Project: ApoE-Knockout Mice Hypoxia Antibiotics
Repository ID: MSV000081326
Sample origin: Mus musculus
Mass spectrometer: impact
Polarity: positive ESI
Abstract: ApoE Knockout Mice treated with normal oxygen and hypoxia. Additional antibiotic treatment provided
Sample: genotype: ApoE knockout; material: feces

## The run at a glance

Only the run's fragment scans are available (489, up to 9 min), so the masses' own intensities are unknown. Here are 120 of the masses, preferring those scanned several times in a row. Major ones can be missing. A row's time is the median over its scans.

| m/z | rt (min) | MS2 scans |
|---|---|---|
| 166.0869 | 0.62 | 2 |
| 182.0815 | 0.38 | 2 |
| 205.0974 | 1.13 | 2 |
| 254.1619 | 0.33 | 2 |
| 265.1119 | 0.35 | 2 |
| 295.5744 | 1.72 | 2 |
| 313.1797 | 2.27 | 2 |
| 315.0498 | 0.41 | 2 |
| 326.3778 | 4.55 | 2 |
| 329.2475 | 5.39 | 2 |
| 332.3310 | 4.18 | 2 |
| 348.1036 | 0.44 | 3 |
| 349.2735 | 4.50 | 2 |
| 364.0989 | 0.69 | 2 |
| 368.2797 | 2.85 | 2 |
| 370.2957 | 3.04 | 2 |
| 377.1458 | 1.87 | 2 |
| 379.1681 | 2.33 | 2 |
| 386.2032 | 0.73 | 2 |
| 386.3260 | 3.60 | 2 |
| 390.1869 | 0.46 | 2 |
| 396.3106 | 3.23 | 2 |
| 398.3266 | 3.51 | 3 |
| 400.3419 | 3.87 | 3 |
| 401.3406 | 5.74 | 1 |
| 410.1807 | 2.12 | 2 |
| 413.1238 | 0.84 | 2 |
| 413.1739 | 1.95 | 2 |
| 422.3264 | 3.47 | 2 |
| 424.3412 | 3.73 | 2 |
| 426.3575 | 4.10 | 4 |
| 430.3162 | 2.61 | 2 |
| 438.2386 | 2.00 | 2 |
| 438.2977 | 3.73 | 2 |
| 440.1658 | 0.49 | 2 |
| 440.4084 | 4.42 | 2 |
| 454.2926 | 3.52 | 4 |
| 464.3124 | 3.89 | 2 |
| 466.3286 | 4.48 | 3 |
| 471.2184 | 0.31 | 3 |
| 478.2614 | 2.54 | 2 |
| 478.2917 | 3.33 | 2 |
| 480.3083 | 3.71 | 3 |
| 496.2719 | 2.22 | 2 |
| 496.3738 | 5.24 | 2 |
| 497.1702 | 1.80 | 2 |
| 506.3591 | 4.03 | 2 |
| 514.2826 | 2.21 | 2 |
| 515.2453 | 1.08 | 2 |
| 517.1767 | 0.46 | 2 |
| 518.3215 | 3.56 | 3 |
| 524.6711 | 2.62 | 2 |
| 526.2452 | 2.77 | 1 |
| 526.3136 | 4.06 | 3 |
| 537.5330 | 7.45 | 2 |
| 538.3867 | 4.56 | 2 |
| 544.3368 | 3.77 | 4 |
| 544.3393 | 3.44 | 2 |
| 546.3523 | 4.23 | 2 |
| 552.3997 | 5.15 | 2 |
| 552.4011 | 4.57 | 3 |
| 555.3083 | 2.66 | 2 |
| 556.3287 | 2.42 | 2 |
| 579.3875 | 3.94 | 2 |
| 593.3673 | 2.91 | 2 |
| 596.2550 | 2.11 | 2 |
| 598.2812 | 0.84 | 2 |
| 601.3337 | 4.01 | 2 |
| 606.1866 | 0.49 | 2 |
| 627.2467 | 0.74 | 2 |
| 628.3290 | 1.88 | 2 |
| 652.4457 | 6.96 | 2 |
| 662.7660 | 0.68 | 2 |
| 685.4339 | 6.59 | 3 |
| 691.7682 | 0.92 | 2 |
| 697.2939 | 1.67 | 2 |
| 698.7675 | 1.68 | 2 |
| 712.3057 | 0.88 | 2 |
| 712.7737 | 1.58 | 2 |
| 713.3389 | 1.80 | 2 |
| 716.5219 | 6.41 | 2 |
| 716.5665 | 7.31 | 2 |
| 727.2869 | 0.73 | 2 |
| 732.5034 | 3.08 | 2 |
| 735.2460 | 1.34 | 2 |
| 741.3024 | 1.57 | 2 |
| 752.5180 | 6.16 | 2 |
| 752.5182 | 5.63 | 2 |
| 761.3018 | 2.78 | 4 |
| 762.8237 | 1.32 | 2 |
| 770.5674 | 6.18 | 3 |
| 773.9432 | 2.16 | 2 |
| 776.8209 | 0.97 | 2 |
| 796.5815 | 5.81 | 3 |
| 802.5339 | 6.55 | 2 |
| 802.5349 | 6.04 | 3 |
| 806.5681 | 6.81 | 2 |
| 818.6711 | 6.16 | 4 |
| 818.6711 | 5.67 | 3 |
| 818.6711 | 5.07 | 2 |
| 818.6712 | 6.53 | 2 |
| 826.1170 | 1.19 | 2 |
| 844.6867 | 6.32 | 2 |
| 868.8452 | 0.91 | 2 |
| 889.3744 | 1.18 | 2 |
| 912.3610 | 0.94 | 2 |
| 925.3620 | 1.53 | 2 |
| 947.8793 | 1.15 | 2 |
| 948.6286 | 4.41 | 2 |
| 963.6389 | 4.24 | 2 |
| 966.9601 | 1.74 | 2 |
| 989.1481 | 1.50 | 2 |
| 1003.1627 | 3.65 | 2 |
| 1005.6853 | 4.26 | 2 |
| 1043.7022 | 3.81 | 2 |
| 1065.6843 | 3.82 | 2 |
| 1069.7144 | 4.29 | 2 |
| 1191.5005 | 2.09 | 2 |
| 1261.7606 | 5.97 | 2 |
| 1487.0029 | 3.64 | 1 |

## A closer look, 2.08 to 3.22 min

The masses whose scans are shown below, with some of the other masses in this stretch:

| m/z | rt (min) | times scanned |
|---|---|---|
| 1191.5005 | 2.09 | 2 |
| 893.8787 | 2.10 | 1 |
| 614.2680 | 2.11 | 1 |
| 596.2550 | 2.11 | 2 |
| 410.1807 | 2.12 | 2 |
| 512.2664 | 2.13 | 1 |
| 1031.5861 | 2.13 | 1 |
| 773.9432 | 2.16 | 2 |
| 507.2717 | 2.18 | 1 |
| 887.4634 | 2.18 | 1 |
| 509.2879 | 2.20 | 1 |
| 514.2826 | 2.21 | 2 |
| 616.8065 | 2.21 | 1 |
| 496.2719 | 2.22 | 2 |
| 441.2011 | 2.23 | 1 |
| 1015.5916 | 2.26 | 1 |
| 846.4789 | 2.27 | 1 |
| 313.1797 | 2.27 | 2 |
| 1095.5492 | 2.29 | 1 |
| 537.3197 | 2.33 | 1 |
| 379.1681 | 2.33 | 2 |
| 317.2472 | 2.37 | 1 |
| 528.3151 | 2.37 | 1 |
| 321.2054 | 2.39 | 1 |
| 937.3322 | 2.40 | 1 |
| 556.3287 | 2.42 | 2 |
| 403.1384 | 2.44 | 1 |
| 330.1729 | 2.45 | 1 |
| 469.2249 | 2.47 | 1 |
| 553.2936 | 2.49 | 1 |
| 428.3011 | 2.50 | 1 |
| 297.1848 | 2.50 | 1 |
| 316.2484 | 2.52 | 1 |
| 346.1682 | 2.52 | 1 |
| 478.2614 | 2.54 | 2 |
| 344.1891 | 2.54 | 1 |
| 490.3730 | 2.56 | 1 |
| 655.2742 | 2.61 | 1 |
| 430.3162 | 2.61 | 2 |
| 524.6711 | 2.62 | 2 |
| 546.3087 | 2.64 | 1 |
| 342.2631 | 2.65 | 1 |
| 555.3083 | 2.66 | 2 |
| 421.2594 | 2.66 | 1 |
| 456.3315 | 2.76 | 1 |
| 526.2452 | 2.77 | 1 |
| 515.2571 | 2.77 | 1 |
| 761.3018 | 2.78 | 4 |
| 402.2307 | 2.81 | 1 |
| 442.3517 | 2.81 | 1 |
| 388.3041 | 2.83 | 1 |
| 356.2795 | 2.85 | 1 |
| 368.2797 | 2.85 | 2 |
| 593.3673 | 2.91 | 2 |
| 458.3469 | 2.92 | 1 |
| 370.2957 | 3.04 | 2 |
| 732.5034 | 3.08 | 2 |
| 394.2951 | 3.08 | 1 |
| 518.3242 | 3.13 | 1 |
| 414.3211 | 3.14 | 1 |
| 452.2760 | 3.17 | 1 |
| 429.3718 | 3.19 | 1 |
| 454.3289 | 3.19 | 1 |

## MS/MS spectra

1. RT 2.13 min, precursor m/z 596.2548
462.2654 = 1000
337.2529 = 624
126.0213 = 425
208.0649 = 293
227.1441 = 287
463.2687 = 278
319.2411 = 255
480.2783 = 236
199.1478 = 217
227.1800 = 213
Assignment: Peaks explained: 337.2529 C24H33O+, 208.0649 C7H14NO4S+, 126.0213 C2H8NO3S+. Tentatively 3-Sulfocholyltaurine, CC(CCC(=O)NCCS(=O)(=O)O)C1CCC2C3C(O)CC4CC(OS(=O)(=O)O)CCC4(C)C3CC(O)C12C or a related isomer (C26H45NO10S2, [M+H]+).
Chance of each structure for C26H45NO10S2 [M+H]+:
3-Sulfocholyltaurine, CC(CCC(=O)NCCS(=O)(=O)O)C1CCC2C3C(O)CC4CC(OS(=O)(=O)O)CCC4(C)C3CC(O)C12C (0.40)
CC(CCC(=O)NCCS(=O)(=O)O)C1CCC2C3C(OS(=O)(=O)O)CC4CC(O)CCC4(C)C3CC(O)C12C (0.13)
CC(CCC(=O)NCCS(=O)(=O)O)C1CCC2C3C(OS(=O)(=O)O)C(O)C4CC(O)CCC4(C)C3CCC12C (0.06)
none of these (0.41)

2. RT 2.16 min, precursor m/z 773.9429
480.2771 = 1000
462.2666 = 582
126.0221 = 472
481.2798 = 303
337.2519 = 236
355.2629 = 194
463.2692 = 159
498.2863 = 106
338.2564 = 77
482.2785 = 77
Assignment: No formula scored well. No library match.

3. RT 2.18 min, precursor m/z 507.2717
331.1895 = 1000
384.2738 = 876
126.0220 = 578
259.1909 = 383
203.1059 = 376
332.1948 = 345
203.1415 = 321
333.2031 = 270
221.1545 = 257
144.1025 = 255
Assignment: C23H43N2O8S+; most likely C23H42N2O8S as [M+H]+. No structure assigned. This scan alone may not settle the call.

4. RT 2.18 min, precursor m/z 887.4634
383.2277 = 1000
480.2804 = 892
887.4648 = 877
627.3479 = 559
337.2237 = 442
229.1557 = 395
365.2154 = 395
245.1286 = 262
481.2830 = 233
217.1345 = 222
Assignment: Fragments: 245.1286 C14H17N2O2+, 229.1557 C11H21N2O3+, 217.1345 C13H17N2O+. C46H63N8O10+; most likely C46H62N8O10 as [M+H]+. No structure assigned.
Chance of each structure for C46H62N8O10 [M+H]+:
CCC(C)C(NC(=O)C1CCCN1C(=O)CNC(=O)C1CCCN1C(=O)C(Cc1ccccc1)NC(=O)C1CCCN1C(=O)C(N)Cc1ccc(O)cc1)C(=O)N1CCCC1C(=O)O (0.38)
CC(C)CC(NC(=O)C1CCCN1C(=O)CNC(=O)C1CCCN1C(=O)C(Cc1ccccc1)NC(=O)C1CCCN1C(=O)C(N)Cc1ccc(O)cc1)C(=O)N1CCCC1C(=O)O (in silico) (0.03)
none of these (0.59)

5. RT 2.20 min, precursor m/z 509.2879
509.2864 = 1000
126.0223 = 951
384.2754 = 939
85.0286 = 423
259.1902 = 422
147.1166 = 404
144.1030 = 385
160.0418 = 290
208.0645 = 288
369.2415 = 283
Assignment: C23H45N2O8S+; most likely C23H44N2O8S as [M+H]+. No structure assigned. This scan alone may not settle the call.
Chance of each structure for C23H44N2O8S [M+H]+:
C[N+](C)(C)CC(CC(=O)[O-])OC(=O)CCCCCCCCCCCCC(=O)NCCS(=O)(=O)O (in silico) (0.20)
none of these (0.80)

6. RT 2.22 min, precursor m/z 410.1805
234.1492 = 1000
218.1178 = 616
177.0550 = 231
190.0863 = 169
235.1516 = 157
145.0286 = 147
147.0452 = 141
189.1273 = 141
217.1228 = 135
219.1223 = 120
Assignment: Losses from the precursor: C6H8O6 to 234.1492. Ion formula probably C20H28NO8+. This scan alone may not settle the call.

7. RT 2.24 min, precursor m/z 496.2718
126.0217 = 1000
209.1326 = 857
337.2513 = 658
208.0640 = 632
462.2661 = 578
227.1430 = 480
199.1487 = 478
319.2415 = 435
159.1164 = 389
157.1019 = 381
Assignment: Assigned product ions: 209.1326 C16H17+, 126.0217 C2H8NO3S+. C26H42NO6S+; most likely C26H43NO7S as [M+H-H2O]+. No structure assigned.
Chance of each structure:
CC(CCC(=O)NCCS(=O)(=O)O)C1CCC2C3=CCC4CC(O)CCC4(C)C3=CC(O)C21C as [M+H]+ (in silico) (0.10)
CC(CCC(=O)NCCS(=O)(=O)O)C1CCC2C3C(O)CC4CC(=O)CCC4(C)C3CC(O)C12C as [M+H-H2O]+ (0.09)
none of these (0.81)

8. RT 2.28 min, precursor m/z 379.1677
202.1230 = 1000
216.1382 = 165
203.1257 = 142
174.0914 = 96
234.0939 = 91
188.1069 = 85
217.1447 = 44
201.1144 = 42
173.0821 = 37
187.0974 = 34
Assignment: C19H27N2O4S+; most likely C19H26N2O4S as [M+H]+. No structure assigned. This scan alone may not settle the call.

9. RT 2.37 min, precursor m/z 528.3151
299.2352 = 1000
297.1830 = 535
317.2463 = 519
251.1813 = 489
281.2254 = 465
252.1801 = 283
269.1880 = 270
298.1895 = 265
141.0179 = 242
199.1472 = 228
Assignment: Ion formula probably C27H46NO9+. This scan alone may not settle the call.

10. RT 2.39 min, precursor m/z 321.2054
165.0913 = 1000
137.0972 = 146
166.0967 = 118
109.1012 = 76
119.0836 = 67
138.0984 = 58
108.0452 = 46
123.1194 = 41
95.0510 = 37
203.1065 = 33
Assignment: [M+H]+ of C19H28O4; best candidate, uncertain: 5'-Carboxy-alpha-chromanol, Cc1c(C)c2c(c(C)c1O)CCC(C)(CCCC(C)C(=O)O)O2. This scan alone may not settle the call.
Chance of each structure for C19H28O4 [M+H]+:
5'-Carboxy-alpha-chromanol, Cc1c(C)c2c(c(C)c1O)CCC(C)(CCCC(C)C(=O)O)O2 (0.62)
Cc1c(C)c2c(c(C)c1O)CCC(C)(CCC(=O)OC(C)C)O2 (0.06)
none of these (0.32)

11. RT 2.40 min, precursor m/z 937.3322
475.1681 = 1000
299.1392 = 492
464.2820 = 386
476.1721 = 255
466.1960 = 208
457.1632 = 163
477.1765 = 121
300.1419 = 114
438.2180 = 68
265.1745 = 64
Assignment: Assigned product ions: 438.2180 C28H28N3O2+, 299.1392 C17H19N2O3+. Tentatively Bilirubin diglucuronide, C=CC1=C(C)C(=Cc2[nH]c(Cc3[nH]c(C=C4NC(=O)C(C)=C4C=C)c(C)c3CCC(=O)OC3OC(C(=O)O)C(O)C(O)C3O)c(CCC(=O)OC3OC(C(=O)O)C(O)C(O)C3O)c2C)NC1=O or a related isomer (C45H52N4O18, [M+H]+). Class: Tetrapyrroles and derivatives.
Chance of each structure for C45H52N4O18 [M+H]+:
Bilirubin diglucuronide, C=CC1=C(C)C(=Cc2[nH]c(Cc3[nH]c(C=C4NC(=O)C(C)=C4C=C)c(C)c3CCC(=O)OC3OC(C(=O)O)C(O)C(O)C3O)c(CCC(=O)OC3OC(C(=O)O)C(O)C(O)C3O)c2C)NC1=O (0.23)
C=CC1=C(C)C(=Cc2[nH]c(Cc3[nH]c(C=C4NC(=O)C(C)=C4C=C)c(C)c3CCC(=O)OC3C(O)C(O)OC(C(=O)O)C3O)c(CCC(=O)OC3C(O)C(O)OC(C(=O)O)C3O)c2C)NC1=O (0.04)
none of these (0.73)

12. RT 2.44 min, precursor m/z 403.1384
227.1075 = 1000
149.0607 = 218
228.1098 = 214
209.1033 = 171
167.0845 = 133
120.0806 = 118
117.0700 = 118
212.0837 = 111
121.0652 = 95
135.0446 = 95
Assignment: Losses from the precursor: C6H8O6 to 227.1075. By mass alone: 120.0806 C8H10N+, 117.0700 C9H9+. No formula scored well. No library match.

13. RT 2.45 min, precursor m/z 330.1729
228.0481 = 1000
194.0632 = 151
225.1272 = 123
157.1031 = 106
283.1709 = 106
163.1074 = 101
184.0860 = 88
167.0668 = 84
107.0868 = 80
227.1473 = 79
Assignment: Ion formula probably C16H28NO4S+. This scan alone may not settle the call. Some main peaks are unassigned, so the spectrum may be mixed.

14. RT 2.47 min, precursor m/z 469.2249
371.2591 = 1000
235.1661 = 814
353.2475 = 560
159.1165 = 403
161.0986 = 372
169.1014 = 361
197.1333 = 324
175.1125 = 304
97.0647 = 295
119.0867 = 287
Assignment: Assigned ions: 371.2591 C24H35O3+, 161.0986 C8H17OS+, 159.1165 C12H15+. C24H37O7S+; most likely C24H36O7S as [M+H]+. No structure assigned.

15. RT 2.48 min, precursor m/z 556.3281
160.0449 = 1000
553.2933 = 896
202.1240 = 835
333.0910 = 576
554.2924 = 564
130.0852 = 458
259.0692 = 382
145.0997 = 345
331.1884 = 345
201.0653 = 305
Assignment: Ion formula probably C29H50NO7S+. Class: Steroids and steroid derivatives. This scan alone may not settle the call.

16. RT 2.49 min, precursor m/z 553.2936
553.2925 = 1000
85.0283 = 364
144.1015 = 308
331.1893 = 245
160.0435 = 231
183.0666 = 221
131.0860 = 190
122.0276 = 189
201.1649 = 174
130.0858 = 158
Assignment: By mass alone: 131.0860 C10H11+, 85.0283 C4H5O2+. No formula scored well. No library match.

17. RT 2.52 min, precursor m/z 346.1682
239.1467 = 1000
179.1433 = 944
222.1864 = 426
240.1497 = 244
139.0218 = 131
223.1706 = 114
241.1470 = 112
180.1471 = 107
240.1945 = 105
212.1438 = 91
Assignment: C16H28NO5S+; most likely C16H27NO5S as [M+H]+. No structure assigned. This scan alone may not settle the call.

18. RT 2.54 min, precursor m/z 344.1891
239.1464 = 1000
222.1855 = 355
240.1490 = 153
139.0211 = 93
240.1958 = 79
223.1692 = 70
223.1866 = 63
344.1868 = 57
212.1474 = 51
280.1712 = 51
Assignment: Assigned ions: 240.1958 C14H26NO2+, 239.1464 C14H23OS+, 222.1855 C14H24NO+, 139.0211 C7H7OS+. Ion formula probably C17H30NO4S+.

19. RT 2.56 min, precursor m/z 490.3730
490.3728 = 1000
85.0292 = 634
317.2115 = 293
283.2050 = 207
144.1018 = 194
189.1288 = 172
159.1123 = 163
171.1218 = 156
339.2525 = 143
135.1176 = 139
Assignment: Ion formula probably C26H52NO7+. This scan alone may not settle the call. Some main peaks are unassigned, so the spectrum may be mixed.

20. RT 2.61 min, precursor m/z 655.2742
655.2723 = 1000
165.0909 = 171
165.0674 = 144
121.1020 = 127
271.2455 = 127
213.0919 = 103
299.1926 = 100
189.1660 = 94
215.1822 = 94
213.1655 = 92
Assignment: Ion formula probably C36H39N4O8+. This scan alone may not settle the call.

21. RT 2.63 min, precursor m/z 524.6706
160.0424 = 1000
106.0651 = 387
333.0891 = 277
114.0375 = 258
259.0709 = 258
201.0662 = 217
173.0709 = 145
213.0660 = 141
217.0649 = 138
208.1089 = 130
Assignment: By mass alone: 106.0651 C7H8N+. No formula scored well. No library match.

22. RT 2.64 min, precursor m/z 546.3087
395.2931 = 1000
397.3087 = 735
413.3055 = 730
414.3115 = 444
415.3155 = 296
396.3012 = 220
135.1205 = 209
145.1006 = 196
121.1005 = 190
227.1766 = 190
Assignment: Composition C27H48NO8S+; not identified further. This ion alone may not settle the call.

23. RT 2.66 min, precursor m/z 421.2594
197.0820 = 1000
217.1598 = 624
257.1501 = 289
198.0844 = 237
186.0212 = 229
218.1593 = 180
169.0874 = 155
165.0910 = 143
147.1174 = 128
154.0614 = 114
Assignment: By mass alone: 147.1174 C11H15+. No formula scored well. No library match.

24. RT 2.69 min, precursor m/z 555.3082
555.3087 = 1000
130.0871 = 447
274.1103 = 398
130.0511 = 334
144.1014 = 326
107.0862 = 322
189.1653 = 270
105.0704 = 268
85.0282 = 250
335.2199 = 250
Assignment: Ion formula probably C28H47N2O7S+. This scan alone may not settle the call.

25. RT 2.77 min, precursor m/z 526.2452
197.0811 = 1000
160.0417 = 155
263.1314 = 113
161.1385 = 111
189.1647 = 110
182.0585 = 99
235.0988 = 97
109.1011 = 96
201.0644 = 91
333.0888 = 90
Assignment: By mass alone: 161.1385 C6H17N4O+, 109.1011 C8H13+. No formula scored well. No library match.

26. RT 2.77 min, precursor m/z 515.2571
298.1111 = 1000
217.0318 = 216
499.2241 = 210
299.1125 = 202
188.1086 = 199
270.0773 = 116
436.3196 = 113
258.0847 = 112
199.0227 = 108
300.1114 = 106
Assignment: Assigned product ions: 499.2241 C27H35N2O5S+, 298.1111 C14H20NO4S+, 217.0318 C12H9O2S+. Ion formula probably C28H39N2O5S+.
Chance of each structure for C28H38N2O5S [M+H]+:
COc1ccc(S(=O)(=O)NC2CCC(N3CCC(c4ccccc4OC4CC4)CC3)CC2)cc1OC (0.40)
none of these (0.60)

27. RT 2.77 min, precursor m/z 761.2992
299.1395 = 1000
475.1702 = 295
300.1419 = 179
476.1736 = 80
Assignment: Tentatively Bilirubin glucuronide, C=CC1=C(C)C(=Cc2[nH]c(Cc3[nH]c(C=C4NC(=O)C(C)=C4C=C)c(C)c3CCC(=O)O)c(CCC(=O)OC3OC(C(=O)O)C(O)C(O)C3O)c2C)NC1=O or a related isomer (C39H44N4O12, [M+H]+).
Chance of each structure for C39H44N4O12 [M+H]+:
Bilirubin glucuronide, C=CC1=C(C)C(=Cc2[nH]c(Cc3[nH]c(C=C4NC(=O)C(C)=C4C=C)c(C)c3CCC(=O)O)c(CCC(=O)OC3OC(C(=O)O)C(O)C(O)C3O)c2C)NC1=O (0.23)
mono(glucosyluronic acid)bilirubin, C=CC1=C(C)C(=Cc2[nH]c(Cc3[nH]c(C=C4NC(=O)C(C)=C4C=C)c(C)c3CCC(=O)OC3OC(C(=O)O)C(O)C(O)C3O)c(CCC(=O)O)c2C)NC1=O (0.21)
C=CC1=C(C)C(=Cc2[nH]c(Cc3[nH]c(C=C4NC(=O)C(C)=C4C=C)c(C)c3CCC(=O)O)c(CCC(=O)OC3C(O)C(O)OC(C(=O)O)C3O)c2C)NC1=O (0.03)
C=CC1=C(C)C(=Cc2[nH]c(Cc3[nH]c(C=C4NC(=O)C(C)=C4C=C)c(C)c3CCC(=O)O)c(CCC(=O)OC3C(O)OC(C(=O)O)C(O)C3O)c2C)NC1=O (0.03)
none of these (0.50)

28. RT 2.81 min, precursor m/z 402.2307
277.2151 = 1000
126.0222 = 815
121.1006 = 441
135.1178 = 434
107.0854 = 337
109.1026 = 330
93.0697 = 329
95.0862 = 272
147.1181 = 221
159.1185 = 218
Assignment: A weak lead: FA 18:3;O amide of taurine, C20H35NO5S, [M+H]+.

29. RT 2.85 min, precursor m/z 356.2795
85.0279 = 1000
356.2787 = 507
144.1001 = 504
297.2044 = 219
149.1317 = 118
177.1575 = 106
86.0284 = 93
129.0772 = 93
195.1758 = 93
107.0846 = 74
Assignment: Peaks explained: 297.2044 C17H29O4+, 149.1317 C11H17+, 85.0279 C4H5O2+. Ion formula probably C20H38NO4+.

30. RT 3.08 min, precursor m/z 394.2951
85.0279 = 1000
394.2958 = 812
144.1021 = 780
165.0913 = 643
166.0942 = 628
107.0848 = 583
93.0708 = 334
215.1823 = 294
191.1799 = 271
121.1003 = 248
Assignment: Fragment formulas: 144.1021 C7H14NO2+, 85.0279 C4H5O2+. Ion formula probably C23H40NO4+.

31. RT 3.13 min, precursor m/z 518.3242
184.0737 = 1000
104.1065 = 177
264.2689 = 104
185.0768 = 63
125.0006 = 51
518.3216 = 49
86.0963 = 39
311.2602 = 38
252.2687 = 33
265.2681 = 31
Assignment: Assigned product ions: 264.2689 C18H34N+, 184.0737 C5H15NO4P+, 125.0006 C2H6O4P+, 104.1065 C5H14NO+. Likely the lipid LPC 18:3 (C26H48NO7P, [M+H]+).

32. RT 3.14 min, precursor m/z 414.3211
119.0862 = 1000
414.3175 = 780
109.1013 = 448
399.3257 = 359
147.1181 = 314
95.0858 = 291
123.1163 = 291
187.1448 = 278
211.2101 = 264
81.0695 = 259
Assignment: By mass alone: 147.1181 C11H15+, 119.0862 C9H11+, 109.1013 C8H13+, 95.0858 C7H11+. No formula scored well. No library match.

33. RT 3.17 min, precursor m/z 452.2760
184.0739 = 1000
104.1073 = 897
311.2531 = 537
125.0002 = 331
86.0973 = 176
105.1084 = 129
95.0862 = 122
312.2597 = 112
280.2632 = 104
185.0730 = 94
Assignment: Peaks explained: 184.0739 C5H15NO4P+, 125.0002 C2H6O4P+, 104.1073 C5H14NO+, 86.0973 C5H12N+. Ion formula probably C21H43NO7P+.

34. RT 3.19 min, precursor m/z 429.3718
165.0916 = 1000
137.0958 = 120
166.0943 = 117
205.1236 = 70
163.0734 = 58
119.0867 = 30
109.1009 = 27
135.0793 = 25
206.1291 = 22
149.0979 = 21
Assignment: Assigned ions: 165.0916 C10H13O2+, 137.0958 C9H13O+. C29H49O2+; most likely C29H48O2 as [M+H]+. No structure assigned.
Chance of each structure for C29H48O2 [M+H]+:
Cc1c(C)c2c(c(C)c1O)CCC(C)(C=CCC(C)CCCC(C)CCCC(C)C)O2 (0.19)
Cc1c(C)c2c(c(C)c1O)CCC(C)(CCCC(C)CCCC(C)CCC1CC1C)O2 (0.05)
C=C(C)C(CCC(C)CCCC(C)C)CCC1(C)CCc2c(C)c(O)c(C)c(C)c2O1 (0.04)
CCCCCCCCCCCCCC=CCC1(C)CCc2c(C)c(O)c(C)c(C)c2O1 (0.03)
none of these (0.69)

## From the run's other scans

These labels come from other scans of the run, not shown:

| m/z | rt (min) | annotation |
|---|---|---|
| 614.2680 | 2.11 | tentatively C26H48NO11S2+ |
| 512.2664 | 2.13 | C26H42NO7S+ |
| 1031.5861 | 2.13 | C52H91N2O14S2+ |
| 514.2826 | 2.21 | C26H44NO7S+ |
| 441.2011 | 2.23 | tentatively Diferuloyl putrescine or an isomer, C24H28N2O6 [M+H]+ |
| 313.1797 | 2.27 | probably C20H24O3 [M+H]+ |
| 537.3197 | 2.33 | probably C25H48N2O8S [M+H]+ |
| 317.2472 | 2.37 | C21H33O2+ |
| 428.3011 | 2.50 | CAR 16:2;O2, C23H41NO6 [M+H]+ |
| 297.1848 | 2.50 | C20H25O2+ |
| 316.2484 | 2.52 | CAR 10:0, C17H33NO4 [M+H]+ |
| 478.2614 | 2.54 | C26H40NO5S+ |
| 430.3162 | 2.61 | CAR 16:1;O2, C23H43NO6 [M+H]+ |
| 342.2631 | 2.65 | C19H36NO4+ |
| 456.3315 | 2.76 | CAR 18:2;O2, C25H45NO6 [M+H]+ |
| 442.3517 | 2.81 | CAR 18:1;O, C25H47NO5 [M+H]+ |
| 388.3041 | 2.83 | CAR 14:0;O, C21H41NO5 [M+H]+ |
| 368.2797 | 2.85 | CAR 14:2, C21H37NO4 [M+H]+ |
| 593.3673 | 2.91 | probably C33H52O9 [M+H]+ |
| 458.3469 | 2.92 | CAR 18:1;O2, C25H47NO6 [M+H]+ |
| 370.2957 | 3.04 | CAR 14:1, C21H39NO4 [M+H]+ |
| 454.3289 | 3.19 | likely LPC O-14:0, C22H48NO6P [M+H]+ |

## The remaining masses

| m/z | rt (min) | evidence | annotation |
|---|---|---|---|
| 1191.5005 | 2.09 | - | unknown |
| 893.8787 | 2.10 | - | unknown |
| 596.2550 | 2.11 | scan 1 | tentatively 3-Sulfocholyltaurine or an isomer, C26H45NO10S2 [M+H]+ |
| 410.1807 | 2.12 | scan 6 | tentatively C20H28NO8+ |
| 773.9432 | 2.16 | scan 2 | unknown |
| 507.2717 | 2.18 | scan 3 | probably C23H42N2O8S [M+H]+ |
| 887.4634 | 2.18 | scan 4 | probably C46H62N8O10 [M+H]+ |
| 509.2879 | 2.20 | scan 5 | probably C23H44N2O8S [M+H]+ |
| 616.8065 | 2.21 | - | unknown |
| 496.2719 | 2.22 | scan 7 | probably C26H43NO7S [M+H-H2O]+ |
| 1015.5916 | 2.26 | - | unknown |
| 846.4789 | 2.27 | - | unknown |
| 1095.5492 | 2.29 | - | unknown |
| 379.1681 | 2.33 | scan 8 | probably C19H26N2O4S [M+H]+ |
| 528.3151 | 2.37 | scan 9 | tentatively C27H46NO9+ |
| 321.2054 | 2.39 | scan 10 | tentatively 5'-Carboxy-alpha-chromanol, C19H28O4 [M+H]+ |
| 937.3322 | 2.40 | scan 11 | tentatively Bilirubin diglucuronide or an isomer, C45H52N4O18 [M+H]+ |
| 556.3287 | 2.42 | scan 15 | tentatively C29H50NO7S+ |
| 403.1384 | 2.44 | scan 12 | unknown |
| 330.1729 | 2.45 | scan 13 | tentatively C16H28NO4S+ (the spectrum may be mixed) |
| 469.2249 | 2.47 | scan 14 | probably C24H36O7S [M+H]+ |
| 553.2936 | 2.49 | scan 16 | unknown |
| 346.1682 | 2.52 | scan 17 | probably C16H27NO5S [M+H]+ |
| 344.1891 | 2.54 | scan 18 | tentatively C17H30NO4S+ |
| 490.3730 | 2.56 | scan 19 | tentatively C26H52NO7+ (the spectrum may be mixed) |
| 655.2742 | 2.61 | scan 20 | tentatively C36H39N4O8+ |
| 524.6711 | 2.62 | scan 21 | unknown |
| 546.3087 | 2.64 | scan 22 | probably C27H48NO8S+ |
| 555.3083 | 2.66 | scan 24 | tentatively C28H47N2O7S+ |
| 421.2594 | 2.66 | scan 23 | unknown |
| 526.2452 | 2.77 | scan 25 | unknown |
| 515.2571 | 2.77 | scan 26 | tentatively C28H39N2O5S+ |
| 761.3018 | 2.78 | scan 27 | tentatively Bilirubin glucuronide or an isomer, C39H44N4O12 [M+H]+ |
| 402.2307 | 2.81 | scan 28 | tentatively FA 18:3;O amide of taurine, C20H35NO5S [M+H]+ |
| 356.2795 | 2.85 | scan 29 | tentatively C20H38NO4+ |
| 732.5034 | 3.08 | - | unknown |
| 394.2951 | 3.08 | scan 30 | tentatively C23H40NO4+ |
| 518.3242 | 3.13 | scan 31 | likely LPC 18:3, C26H48NO7P [M+H]+ |
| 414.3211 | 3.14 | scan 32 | unknown |
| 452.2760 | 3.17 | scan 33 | tentatively C21H43NO7P+ |
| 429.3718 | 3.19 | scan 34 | probably C29H48O2 [M+H]+ |